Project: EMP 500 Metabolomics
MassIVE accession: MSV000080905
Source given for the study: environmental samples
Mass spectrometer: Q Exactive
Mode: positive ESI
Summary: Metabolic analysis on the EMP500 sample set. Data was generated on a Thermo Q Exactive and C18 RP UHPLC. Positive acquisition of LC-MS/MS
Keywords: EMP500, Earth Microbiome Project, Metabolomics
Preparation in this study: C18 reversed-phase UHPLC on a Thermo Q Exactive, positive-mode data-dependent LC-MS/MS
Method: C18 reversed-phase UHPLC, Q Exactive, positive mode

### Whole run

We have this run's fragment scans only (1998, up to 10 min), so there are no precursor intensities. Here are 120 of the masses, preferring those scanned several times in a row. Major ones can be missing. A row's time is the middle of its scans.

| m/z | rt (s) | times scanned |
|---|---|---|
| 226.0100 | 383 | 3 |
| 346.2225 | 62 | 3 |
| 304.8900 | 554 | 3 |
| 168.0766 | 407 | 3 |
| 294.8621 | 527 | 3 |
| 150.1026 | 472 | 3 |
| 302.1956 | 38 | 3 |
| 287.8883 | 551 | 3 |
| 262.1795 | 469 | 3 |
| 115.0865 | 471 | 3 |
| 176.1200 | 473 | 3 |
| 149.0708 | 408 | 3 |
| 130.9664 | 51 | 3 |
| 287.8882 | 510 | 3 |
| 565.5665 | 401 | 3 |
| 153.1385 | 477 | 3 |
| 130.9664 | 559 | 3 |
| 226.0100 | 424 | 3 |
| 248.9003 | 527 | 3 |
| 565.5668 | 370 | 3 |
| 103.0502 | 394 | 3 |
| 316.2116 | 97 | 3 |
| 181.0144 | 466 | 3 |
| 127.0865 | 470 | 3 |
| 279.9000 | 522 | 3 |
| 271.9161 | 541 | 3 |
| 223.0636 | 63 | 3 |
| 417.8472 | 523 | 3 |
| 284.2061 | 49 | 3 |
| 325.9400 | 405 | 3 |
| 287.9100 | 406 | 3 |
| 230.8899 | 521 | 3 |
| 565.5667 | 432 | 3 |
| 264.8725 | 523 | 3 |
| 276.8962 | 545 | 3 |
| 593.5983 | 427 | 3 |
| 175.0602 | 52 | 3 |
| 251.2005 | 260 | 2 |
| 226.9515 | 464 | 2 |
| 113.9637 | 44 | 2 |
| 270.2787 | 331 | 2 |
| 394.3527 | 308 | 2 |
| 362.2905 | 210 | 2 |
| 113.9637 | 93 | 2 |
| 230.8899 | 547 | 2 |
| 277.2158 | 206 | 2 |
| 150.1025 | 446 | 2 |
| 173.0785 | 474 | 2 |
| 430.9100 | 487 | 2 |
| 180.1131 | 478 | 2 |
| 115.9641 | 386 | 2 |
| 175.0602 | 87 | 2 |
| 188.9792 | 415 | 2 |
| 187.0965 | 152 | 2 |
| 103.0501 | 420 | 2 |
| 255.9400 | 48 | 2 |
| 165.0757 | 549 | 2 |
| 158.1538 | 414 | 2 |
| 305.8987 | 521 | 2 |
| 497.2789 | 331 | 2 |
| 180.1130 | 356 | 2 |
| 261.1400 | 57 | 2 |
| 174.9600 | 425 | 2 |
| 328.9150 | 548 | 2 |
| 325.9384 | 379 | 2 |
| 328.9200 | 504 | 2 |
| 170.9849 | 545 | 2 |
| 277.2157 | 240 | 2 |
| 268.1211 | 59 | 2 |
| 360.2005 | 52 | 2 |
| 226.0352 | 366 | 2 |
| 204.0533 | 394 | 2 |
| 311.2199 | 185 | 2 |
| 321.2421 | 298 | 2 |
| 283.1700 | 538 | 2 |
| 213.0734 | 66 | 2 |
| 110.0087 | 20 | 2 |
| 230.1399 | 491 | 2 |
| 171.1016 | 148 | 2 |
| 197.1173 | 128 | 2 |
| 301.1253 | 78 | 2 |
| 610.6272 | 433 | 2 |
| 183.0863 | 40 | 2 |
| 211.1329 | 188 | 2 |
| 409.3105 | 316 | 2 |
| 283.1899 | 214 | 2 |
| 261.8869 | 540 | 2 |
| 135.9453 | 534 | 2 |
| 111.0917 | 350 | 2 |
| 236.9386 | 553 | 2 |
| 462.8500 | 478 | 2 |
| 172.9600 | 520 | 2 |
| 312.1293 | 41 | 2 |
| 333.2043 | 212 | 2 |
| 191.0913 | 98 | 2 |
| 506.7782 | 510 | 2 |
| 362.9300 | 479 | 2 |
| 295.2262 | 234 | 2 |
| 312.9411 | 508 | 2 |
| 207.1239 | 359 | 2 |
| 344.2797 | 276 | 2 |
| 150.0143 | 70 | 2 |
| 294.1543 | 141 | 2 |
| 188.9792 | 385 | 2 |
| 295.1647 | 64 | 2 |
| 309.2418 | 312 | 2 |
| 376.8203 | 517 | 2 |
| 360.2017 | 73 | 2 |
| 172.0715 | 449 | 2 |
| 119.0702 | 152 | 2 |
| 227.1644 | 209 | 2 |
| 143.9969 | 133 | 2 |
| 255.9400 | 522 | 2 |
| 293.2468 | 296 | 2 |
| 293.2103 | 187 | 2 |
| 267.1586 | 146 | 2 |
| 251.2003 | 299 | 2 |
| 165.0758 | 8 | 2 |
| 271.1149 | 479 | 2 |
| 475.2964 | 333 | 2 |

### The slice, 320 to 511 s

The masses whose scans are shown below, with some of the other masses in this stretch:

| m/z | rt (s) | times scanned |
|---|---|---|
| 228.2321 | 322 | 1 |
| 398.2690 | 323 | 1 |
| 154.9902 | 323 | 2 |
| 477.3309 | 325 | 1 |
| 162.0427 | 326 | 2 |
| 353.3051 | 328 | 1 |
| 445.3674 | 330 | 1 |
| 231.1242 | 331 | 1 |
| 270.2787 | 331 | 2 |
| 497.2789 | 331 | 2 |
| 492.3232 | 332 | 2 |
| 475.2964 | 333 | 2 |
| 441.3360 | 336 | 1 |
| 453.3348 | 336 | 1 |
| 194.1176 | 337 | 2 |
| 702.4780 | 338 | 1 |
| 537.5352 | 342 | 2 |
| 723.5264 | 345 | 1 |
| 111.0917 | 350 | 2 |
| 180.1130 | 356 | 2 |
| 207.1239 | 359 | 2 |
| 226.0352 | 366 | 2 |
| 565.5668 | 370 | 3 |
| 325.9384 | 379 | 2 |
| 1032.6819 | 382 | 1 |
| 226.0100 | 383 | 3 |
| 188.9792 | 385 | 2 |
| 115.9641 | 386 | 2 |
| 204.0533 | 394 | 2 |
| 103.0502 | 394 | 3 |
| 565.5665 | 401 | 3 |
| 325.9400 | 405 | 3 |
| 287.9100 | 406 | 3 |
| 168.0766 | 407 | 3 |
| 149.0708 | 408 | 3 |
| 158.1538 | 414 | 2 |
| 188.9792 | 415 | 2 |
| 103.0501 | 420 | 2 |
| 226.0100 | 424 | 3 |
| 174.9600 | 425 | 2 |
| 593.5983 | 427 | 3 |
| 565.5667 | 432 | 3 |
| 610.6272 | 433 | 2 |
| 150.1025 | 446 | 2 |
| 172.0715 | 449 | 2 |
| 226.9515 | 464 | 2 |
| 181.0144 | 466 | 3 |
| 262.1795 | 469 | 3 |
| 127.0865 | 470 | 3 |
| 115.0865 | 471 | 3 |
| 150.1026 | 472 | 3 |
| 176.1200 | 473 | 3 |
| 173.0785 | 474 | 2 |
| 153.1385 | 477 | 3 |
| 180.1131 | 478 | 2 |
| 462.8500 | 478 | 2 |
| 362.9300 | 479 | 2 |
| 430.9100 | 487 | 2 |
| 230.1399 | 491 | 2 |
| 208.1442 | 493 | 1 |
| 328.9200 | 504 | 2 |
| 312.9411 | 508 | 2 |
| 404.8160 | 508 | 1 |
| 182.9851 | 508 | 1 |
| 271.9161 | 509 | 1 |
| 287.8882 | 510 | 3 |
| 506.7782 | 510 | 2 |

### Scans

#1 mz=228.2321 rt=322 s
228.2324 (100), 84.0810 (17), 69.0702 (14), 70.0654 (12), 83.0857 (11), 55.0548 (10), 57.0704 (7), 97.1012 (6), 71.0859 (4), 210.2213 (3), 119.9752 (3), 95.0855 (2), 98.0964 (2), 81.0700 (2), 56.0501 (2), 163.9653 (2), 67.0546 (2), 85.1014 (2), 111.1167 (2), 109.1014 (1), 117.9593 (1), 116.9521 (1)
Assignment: The ion is C14H30NO+.
Fragment ions: 228.2324 = C14H30NO+ precursor | 210.2213 = C14H28N+ | 111.1167 = C8H15+ | 109.1014 = C8H13+ | 98.0964 = C6H12N+ | 97.1012 = C7H13+ | 95.0855 = C7H11+ | 85.1014 = C6H13+ | 84.0810 = C5H10N+ | 83.0857 = C6H11+ | 81.0700 = C6H9+ | 71.0859 = C5H11+ | 70.0654 = C4H8N+ | 69.0702 = C5H9+ | 67.0546 = C5H7+ | 57.0704 = C4H9+ | 56.0501 = C3H6N+ | 55.0548 = C4H7+

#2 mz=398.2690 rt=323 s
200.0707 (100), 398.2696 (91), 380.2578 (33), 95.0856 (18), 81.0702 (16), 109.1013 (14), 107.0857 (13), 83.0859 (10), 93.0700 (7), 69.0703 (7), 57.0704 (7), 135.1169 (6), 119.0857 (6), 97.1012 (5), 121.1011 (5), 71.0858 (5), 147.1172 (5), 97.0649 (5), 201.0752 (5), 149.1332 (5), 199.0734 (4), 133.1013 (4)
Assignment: Ion formula probably C25H36NO3+.
Fragment ions: 398.2696 = C25H36NO3+ precursor | 380.2578 = C25H34NO2+ | 200.0707 = C12H10NO2+ | 149.1332 = C11H17+ | 147.1172 = C11H15+ | 135.1169 = C10H15+ | 133.1013 = C10H13+ | 121.1011 = C9H13+ | 119.0857 = C9H11+ | 109.1013 = C8H13+ | 107.0857 = C8H11+ | 97.1012 = C7H13+ | 97.0649 = C6H9O+ | 95.0856 = C7H11+ | 93.0700 = C7H9+ | 83.0859 = C6H11+ | 81.0702 = C6H9+ | 71.0858 = C5H11+ | 69.0703 = C5H9+ | 57.0704 = C4H9+

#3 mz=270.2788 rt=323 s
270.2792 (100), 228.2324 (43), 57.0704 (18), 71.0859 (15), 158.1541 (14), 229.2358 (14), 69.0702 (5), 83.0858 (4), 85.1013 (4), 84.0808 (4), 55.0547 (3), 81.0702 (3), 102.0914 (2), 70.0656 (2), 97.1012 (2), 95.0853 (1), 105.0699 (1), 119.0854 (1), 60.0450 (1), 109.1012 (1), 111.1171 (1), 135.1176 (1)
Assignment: C17H36NO+; most likely C17H35NO as [M+H]+. No structure assigned.
Fragment ions: 270.2792 = C17H36NO+ precursor | 228.2324 = C14H30NO+ | 158.1541 = C9H20NO+ | 102.0914 = C5H12NO+ | 97.1012 = C7H13+ | 85.1013 = C6H13+ | 84.0808 = C5H10N+ | 83.0858 = C6H11+ | 81.0702 = C6H9+ | 71.0859 = C5H11+ | 70.0656 = C4H8N+ | 69.0702 = C5H9+ | 57.0704 = C4H9+ | 55.0547 = C4H7+

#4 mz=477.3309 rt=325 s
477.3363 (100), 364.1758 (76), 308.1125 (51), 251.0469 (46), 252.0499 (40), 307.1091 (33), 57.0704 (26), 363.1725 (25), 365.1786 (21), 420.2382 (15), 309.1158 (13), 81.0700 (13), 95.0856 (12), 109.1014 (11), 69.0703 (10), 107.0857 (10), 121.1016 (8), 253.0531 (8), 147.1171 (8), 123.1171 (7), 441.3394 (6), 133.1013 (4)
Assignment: Low-mass fragments fit 147.1171 C11H15+, 133.1013 C10H13+, 123.1171 C9H15+, 121.1016 C9H13+, 109.1014 C8H13+, 107.0857 C8H11+, 95.0856 C7H11+, 81.0700 C6H9+, 69.0703 C5H9+, 57.0704 C4H9+. No confident formula. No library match.

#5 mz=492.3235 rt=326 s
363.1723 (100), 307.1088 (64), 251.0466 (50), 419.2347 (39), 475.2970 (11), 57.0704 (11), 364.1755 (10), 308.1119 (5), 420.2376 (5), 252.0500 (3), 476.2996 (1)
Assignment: Tentatively bis(2,4-ditert-butylphenyl) hydrogen phosphate, CC(C)(C)c1ccc(OP(=O)(O)Oc2ccc(C(C)(C)C)cc2C(C)(C)C)c(C(C)(C)C)c1 (C28H43O4P, [M+NH4]+). Likely class: Organic phosphoric acids and derivatives.
Candidates for C28H43O4P [M+NH4]+, with the chance of each: bis(2,4-ditert-butylphenyl) hydrogen phosphate, CC(C)(C)c1ccc(OP(=O)(O)Oc2ccc(C(C)(C)C)cc2C(C)(C)C)c(C(C)(C)C)c1 64% | bis(2,6-ditert-butylphenyl) hydrogen phosphate, CC(C)(C)c1cccc(C(C)(C)C)c1OP(=O)(O)Oc1c(C(C)(C)C)cccc1C(C)(C)C 4% | bis(3,5-ditert-butylphenyl) hydrogen phosphate, CC(C)(C)c1cc(OP(=O)(O)Oc2cc(C(C)(C)C)cc(C(C)(C)C)c2)cc(C(C)(C)C)c1 3% | other 29%
Fragment ions: 475.2970 = C28H44O4P+ | 419.2347 = C24H36O4P+ | 363.1723 = C20H28O4P+ | 307.1088 = C16H20O4P+ | 251.0466 = C12H12O4P+ | 57.0704 = C4H9+

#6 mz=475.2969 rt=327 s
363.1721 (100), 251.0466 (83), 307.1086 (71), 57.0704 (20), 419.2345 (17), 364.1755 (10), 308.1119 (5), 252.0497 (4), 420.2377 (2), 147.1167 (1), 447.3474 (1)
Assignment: Elutes with scan 5, and the two masses fit one molecule, C28H43O4P, as [M+NH4]+ there and [M+H]+ here. The ion is then C28H44O4P+.
Fragment ions: 419.2345 = C24H36O4P+ | 363.1721 = C20H28O4P+ | 307.1086 = C16H20O4P+ | 251.0466 = C12H12O4P+ | 57.0704 = C4H9+

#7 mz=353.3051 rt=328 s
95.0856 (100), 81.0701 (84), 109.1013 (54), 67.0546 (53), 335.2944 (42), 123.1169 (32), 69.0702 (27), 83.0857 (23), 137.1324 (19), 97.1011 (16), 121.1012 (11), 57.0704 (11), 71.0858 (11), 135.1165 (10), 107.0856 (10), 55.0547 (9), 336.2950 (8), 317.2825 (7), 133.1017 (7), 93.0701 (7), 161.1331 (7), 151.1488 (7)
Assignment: Level 3: related to FA 18:2;O, with +C4H8 (+56.0626 Da). Ion C22H41O3+, neutral C22H40O3. Likely change: C4H8 more (longer chain). The scaffold is a hypothesis.
Fragment ions: 335.2944 = C22H39O2+ | 317.2825 = C22H37O+ | 161.1331 = C12H17+ | 151.1488 = C11H19+ | 137.1324 = C10H17+ | 135.1165 = C10H15+ | 133.1017 = C10H13+ | 123.1169 = C9H15+ | 121.1012 = C9H13+ | 109.1013 = C8H13+ | 107.0856 = C8H11+ | 97.1011 = C7H13+ | 95.0856 = C7H11+ | 93.0701 = C7H9+ | 83.0857 = C6H11+ | 81.0701 = C6H9+ | 71.0858 = C5H11+ | 69.0702 = C5H9+ | 67.0546 = C5H7+ | 57.0704 = C4H9+ | 55.0547 = C4H7+

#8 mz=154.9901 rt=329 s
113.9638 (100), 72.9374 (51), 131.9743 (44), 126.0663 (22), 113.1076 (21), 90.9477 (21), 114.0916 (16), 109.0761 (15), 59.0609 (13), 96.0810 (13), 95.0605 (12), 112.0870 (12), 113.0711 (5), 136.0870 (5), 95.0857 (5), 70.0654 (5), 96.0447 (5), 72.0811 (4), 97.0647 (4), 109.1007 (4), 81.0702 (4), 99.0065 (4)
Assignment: Likely iron adduct ion: FeC4H7N2O+.

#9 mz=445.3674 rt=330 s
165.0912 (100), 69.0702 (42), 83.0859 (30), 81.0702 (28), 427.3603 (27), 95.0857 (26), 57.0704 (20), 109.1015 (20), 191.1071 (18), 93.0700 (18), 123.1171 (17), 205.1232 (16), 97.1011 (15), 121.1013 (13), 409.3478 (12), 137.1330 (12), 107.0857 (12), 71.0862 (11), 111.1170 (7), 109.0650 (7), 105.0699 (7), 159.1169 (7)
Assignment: The ion is C29H49O3+.
Fragment ions: 409.3478 = C29H45O+ | 205.1232 = C13H17O2+ | 191.1071 = C12H15O2+ | 165.0912 = C10H13O2+ | 159.1169 = C12H15+ | 137.1330 = C10H17+ | 123.1171 = C9H15+ | 121.1013 = C9H13+ | 111.1170 = C8H15+ | 109.1015 = C8H13+ | 109.0650 = C7H9O+ | 107.0857 = C8H11+ | 105.0699 = C8H9+ | 97.1011 = C7H13+ | 95.0857 = C7H11+ | 93.0700 = C7H9+ | 83.0859 = C6H11+ | 81.0702 = C6H9+ | 71.0862 = C5H11+ | 69.0702 = C5H9+ | 57.0704 = C4H9+

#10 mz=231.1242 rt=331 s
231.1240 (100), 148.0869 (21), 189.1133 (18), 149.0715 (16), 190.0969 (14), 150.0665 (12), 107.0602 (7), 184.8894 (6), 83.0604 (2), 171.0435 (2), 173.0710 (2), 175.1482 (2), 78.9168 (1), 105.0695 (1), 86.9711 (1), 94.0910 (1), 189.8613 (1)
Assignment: The ion is C12H15N4O+.
Fragment ions: 231.1240 = C12H15N4O+ precursor | 190.0969 = C10H12N3O+ | 189.1133 = C10H13N4+ | 173.0710 = C10H9N2O+ | 171.0435 = C9H5N3O+• | 150.0665 = C7H8N3O+ | 149.0715 = C8H9N2O+ | 148.0869 = C8H10N3+ | 107.0602 = C6H7N2+ | 105.0695 = C8H9+ | 83.0604 = C4H7N2+

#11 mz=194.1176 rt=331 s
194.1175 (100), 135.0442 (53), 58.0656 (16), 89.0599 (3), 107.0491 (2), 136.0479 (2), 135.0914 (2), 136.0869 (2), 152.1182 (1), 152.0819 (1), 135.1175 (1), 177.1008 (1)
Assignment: C11H16NO2+; most likely C11H16NO2 as [M]+. No structure assigned.
Candidates for C11H16NO2 [M]+, with the chance of each: (4-carboxyphenyl)methyl-trimethylazanium, C[N+](C)(C)Cc1ccc(C(=O)O)cc1 57% | (3-carboxyphenyl)methyl-trimethylazanium, C[N+](C)(C)Cc1cccc(C(=O)O)c1 6% | other 37%
Fragment ions: 194.1175 = C11H16NO2+ precursor | 135.0442 = C8H7O2+ | 58.0656 = C3H8N+

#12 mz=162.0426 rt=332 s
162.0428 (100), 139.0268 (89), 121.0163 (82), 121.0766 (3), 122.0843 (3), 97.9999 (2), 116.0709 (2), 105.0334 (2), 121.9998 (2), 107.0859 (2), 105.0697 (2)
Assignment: Likely calcium adduct ion: CaC2H10N4O2+.

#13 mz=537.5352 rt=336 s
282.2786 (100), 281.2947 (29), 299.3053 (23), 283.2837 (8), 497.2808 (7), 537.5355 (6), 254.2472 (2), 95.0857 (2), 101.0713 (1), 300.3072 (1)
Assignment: [M+H]+ of C34H68N2O2; a weak lead is N-[2-(hexadecanoylamino)ethyl]hexadecanamide, CCCCCCCCCCCCCCCC(=O)NCCNC(=O)CCCCCCCCCCCCCCC or something close to it.
Fragment ions: 537.5355 = C34H69N2O2+ precursor | 299.3053 = C18H39N2O+ | 282.2786 = C18H36NO+ | 281.2947 = C18H37N2+

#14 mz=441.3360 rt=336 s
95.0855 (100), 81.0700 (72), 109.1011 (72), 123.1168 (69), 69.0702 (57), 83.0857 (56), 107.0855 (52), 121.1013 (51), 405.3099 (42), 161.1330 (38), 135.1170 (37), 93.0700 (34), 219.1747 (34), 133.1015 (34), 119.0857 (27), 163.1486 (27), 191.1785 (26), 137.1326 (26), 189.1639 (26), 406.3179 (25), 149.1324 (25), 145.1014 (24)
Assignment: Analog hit: Beta-Boswellic acid | CC1CCC2(C)CCC3(C)C(=CCC4C5(C)CCC(O)C(C)(C(=O)O)C5CCC43C)C2C1C | [M+H-H2O]+ | delta +1.9793 | +O -CH2. That gives C29H45O3+. The formula is firmer than the structure.
Fragment ions: 219.1747 = C15H23O+ | 191.1785 = C14H23+ | 189.1639 = C14H21+ | 163.1486 = C12H19+ | 161.1330 = C12H17+ | 149.1324 = C11H17+ | 145.1014 = C11H13+ | 137.1326 = C10H17+ | 135.1170 = C10H15+ | 133.1015 = C10H13+ | 123.1168 = C9H15+ | 121.1013 = C9H13+ | 119.0857 = C9H11+ | 109.1011 = C8H13+ | 107.0855 = C8H11+ | 95.0855 = C7H11+ | 93.0700 = C7H9+ | 83.0857 = C6H11+ | 81.0700 = C6H9+ | 69.0702 = C5H9+

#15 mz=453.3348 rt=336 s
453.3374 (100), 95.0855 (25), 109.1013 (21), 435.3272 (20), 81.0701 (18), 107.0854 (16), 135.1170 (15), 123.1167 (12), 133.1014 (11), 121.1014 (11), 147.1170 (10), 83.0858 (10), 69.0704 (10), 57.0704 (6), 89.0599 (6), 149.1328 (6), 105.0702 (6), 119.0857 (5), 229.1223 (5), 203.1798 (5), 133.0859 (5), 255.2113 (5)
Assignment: The ion is C30H45O3+. A better scan would help confirm this.
Fragment ions: 453.3374 = C30H45O3+ precursor | 435.3272 = C30H43O2+ | 255.2113 = C19H27+ | 229.1223 = C15H17O2+ | 203.1798 = C15H23+ | 149.1328 = C11H17+ | 147.1170 = C11H15+ | 135.1170 = C10H15+ | 133.1014 = C10H13+ | 123.1167 = C9H15+ | 121.1014 = C9H13+ | 119.0857 = C9H11+ | 109.1013 = C8H13+ | 107.0854 = C8H11+ | 105.0702 = C8H9+ | 95.0855 = C7H11+ | 83.0858 = C6H11+ | 81.0701 = C6H9+ | 69.0704 = C5H9+ | 57.0704 = C4H9+

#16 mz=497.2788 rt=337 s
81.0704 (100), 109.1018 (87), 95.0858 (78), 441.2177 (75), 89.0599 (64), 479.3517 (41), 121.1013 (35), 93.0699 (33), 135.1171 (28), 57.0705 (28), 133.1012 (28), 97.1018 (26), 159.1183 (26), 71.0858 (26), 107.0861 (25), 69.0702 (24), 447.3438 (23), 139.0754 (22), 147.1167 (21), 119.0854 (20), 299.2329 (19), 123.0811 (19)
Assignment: Appears at about the same time as scan 5, and the two masses fit one molecule, C28H43O4P, as [M+NH4]+ there and [M+Na]+ here. Going by this scan only: Tentatively Cc1c(C)c(S(=O)(=O)NC(N)=NCCCC(N)C(=O)OC(C)(C)C)c(C)c2c1OC(C)(C)CC2 (C24H40N4O5S, [M+H]+). A better scan would help confirm this.
Candidates for C24H40N4O5S [M+H]+, with the chance of each: Cc1c(C)c(S(=O)(=O)NC(N)=NCCCC(N)C(=O)OC(C)(C)C)c(C)c2c1OC(C)(C)CC2 53% | other 47%
Fragment ions: 441.2177 = C20H33N4O5S+ | 299.2329 = C16H31N2O3+ | 147.1167 = C11H15+ | 139.0754 = C8H11O2+ | 135.1171 = C10H15+ | 133.1012 = C10H13+ | 123.0811 = C8H11O+ | 121.1013 = C9H13+ | 119.0854 = C9H11+ | 109.1018 = C8H13+ | 107.0861 = C8H11+ | 97.1018 = C7H13+ | 95.0858 = C7H11+ | 93.0699 = C7H9+ | 81.0704 = C6H9+ | 71.0858 = C5H11+ | 69.0702 = C5H9+ | 57.0705 = C4H9+

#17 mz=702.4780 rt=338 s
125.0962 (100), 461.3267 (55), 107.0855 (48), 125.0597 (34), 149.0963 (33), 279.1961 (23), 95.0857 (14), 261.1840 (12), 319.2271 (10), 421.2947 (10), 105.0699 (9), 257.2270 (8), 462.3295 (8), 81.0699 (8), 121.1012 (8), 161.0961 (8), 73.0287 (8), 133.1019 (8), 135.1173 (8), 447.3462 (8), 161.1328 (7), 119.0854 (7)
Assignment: [M+NH4]+ of C37H64O11; a weak lead is CCC1(C2OC(C3OC(O)(CO)C(C)CC3C)CC2C)CCC(C2(C)CCC3(CC(OC)C(C)C(C(C)C(OC)C(C)C(=O)O)O3)O2)O1 or something close to it.
Fragment ions: 447.3462 = C28H47O4+ | 421.2947 = C25H41O5+ | 319.2271 = C20H31O3+ | 279.1961 = C17H27O3+ | 261.1840 = C17H25O2+ | 257.2270 = C19H29+ | 161.1328 = C12H17+ | 161.0961 = C11H13O+ | 149.0963 = C10H13O+ | 135.1173 = C10H15+ | 133.1019 = C10H13+ | 125.0962 = C8H13O+ | 125.0597 = C7H9O2+ | 121.1012 = C9H13+ | 119.0854 = C9H11+ | 107.0855 = C8H11+ | 105.0699 = C8H9+ | 95.0857 = C7H11+ | 81.0699 = C6H9+ | 73.0287 = C3H5O2+

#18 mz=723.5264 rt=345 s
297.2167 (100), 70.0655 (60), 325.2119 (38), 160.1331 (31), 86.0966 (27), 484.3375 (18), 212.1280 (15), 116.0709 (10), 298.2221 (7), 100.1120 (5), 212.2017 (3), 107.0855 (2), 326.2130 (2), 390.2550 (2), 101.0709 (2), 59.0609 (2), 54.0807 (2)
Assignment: Low-mass fragments fit 116.0709 C5H10NO2+, 86.0966 C5H12N+, 70.0655 C4H8N+. Often a marker: 86.0966 (leucine or isoleucine immonium), 70.0655 (proline immonium); isomers are possible. Ranked ion formulas (unconfirmed): C39H71N4O8+ 0.16. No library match.

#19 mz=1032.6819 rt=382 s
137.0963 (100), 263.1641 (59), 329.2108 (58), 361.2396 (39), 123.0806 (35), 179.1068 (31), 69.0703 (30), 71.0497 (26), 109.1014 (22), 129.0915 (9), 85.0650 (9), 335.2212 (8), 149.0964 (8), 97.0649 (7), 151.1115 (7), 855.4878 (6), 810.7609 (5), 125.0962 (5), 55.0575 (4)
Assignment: Low-mass fragments fit 149.0964 C10H13O+, 137.0963 C9H13O+, 129.0915 C7H13O2+, 109.1014 C8H13+, 97.0649 C6H9O+, 85.0650 C5H9O+, 71.0497 C4H7O+, 69.0703 C5H9+. No confident formula. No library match.

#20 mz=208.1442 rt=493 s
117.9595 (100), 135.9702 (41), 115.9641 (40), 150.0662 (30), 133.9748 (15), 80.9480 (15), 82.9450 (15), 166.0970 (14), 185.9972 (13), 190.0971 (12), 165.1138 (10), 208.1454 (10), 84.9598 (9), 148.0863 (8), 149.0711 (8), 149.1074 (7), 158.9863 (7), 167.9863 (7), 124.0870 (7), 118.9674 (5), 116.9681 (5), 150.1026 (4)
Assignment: Precursor loses C3H6 to 166.0970. Low-mass fragments fit 166.0970 C8H12N3O+, 149.1074 C9H13N2+, 148.0863 C8H10N3+. No confident formula. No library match.

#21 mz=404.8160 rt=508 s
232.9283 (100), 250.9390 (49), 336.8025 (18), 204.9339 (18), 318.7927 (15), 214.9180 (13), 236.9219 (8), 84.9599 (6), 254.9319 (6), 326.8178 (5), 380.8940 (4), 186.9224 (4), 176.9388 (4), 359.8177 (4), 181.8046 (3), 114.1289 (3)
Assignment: Reads as inorganic or metal-containing ion.

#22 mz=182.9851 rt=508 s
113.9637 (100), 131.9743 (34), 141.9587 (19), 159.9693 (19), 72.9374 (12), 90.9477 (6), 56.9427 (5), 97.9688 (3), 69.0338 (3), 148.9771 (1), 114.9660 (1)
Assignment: Reads as inorganic or metal-containing ion.

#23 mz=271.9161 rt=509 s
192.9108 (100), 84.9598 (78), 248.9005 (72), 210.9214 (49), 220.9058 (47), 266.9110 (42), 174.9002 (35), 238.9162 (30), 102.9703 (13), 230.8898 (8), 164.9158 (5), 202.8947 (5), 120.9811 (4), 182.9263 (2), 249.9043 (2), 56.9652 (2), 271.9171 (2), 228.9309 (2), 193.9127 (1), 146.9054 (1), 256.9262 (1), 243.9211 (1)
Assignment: Reads as inorganic or metal-containing ion.

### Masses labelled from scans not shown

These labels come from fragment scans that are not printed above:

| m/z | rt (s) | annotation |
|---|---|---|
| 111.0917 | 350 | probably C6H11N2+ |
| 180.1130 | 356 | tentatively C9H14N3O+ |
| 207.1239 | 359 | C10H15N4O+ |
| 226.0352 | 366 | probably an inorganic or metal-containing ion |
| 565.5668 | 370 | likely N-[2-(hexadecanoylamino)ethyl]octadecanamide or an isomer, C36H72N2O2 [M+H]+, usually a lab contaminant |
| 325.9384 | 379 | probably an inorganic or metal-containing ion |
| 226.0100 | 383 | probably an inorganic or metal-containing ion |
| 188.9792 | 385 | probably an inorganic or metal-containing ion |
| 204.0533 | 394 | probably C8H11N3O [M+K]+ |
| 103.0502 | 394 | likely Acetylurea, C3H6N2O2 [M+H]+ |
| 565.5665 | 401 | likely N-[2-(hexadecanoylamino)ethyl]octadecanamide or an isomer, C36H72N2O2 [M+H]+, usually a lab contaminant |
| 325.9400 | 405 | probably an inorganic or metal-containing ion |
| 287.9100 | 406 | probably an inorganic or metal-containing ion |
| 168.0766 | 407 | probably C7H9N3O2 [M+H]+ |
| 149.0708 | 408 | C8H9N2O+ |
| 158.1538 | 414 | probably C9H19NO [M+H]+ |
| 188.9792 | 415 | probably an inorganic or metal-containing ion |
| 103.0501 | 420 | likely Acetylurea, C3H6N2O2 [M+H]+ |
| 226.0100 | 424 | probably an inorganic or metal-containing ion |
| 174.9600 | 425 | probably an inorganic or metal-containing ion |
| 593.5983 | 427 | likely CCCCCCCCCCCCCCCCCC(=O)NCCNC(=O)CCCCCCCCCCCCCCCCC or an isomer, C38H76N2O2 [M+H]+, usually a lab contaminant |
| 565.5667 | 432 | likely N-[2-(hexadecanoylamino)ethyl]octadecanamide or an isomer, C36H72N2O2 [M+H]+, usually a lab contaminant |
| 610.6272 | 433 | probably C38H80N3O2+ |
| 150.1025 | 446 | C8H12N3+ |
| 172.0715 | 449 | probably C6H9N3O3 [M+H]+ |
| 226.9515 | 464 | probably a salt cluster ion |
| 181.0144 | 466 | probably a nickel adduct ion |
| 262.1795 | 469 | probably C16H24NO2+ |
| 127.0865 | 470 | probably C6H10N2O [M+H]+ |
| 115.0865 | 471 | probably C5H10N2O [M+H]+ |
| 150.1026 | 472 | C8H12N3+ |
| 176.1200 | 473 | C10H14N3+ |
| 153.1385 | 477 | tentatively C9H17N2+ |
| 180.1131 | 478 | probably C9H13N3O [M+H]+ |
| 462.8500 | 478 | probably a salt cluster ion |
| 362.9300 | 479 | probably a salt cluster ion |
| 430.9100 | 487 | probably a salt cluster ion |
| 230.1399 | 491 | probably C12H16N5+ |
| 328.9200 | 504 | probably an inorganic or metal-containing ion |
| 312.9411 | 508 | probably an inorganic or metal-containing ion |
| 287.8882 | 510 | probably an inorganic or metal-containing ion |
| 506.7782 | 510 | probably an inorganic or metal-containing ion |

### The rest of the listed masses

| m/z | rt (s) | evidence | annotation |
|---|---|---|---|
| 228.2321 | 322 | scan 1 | C14H30NO+ |
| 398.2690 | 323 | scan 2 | tentatively C25H36NO3+ |
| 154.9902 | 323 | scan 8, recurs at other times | probably an iron adduct ion (perhaps background, or a peak's tail) |
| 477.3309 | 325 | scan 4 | unlabelled |
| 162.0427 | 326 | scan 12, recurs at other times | probably a calcium adduct ion (perhaps background, or a peak's tail) |
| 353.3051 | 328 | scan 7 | C22H41O3+ |
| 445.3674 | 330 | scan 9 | C29H49O3+ |
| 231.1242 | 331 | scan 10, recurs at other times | C12H15N4O+ (perhaps background, or a peak's tail) |
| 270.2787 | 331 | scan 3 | probably C17H35NO [M+H]+ |
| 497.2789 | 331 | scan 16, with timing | tentatively Cc1c(C)c(S(=O)(=O)NC(N)=NCCCC(N)C(=O)OC(C)(C)C)c(C)c2c1OC(C)(C)CC2, C24H40N4O5S [M+H]+, though it may just be [M+Na]+ of the molecule that gives 492.3232 (C28H43O4P), usually a lab contaminant |
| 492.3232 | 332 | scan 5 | tentatively bis(2,4-ditert-butylphenyl) hydrogen phosphate, C28H43O4P [M+NH4]+, usually a lab contaminant |
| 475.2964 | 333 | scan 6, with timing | probably [M+H]+ of the molecule that gives 492.3232 (C28H43O4P), usually a lab contaminant |
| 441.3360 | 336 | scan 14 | C29H45O3+ |
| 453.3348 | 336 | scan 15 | probably C30H45O3+ |
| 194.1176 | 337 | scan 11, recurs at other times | probably C11H16NO2 [M]+ (perhaps background, or a peak's tail) |
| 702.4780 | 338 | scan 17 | tentatively CCC1(C2OC(C3OC(O)(CO)C(C)CC3C)CC2C)CCC(C2(C)CCC3(CC(OC)C(C)C(C(C)C(OC)C(C)C(=O)O)O3)O2)O1 or an isomer, C37H64O11 [M+NH4]+ |
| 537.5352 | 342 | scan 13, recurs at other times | tentatively N-[2-(hexadecanoylamino)ethyl]hexadecanamide or an isomer, C34H68N2O2 [M+H]+, usually a lab contaminant (perhaps background, or a peak's tail) |
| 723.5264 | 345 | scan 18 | unlabelled |
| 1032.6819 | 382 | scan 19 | unlabelled |
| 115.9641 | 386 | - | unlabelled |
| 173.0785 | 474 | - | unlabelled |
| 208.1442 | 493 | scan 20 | unlabelled |
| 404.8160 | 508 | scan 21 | probably an inorganic or metal-containing ion |
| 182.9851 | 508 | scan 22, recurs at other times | probably an inorganic or metal-containing ion (perhaps background, or a peak's tail) |
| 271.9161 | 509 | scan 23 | probably an inorganic or metal-containing ion |

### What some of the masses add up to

- At 332 s, 2 masses probably come from one molecule, tentatively bis(2,4-ditert-butylphenyl) hydrogen phosphate (C28H43O4P), usually a lab contaminant: 492.3232 [M+NH4]+ and 475.2964 [M+H]+.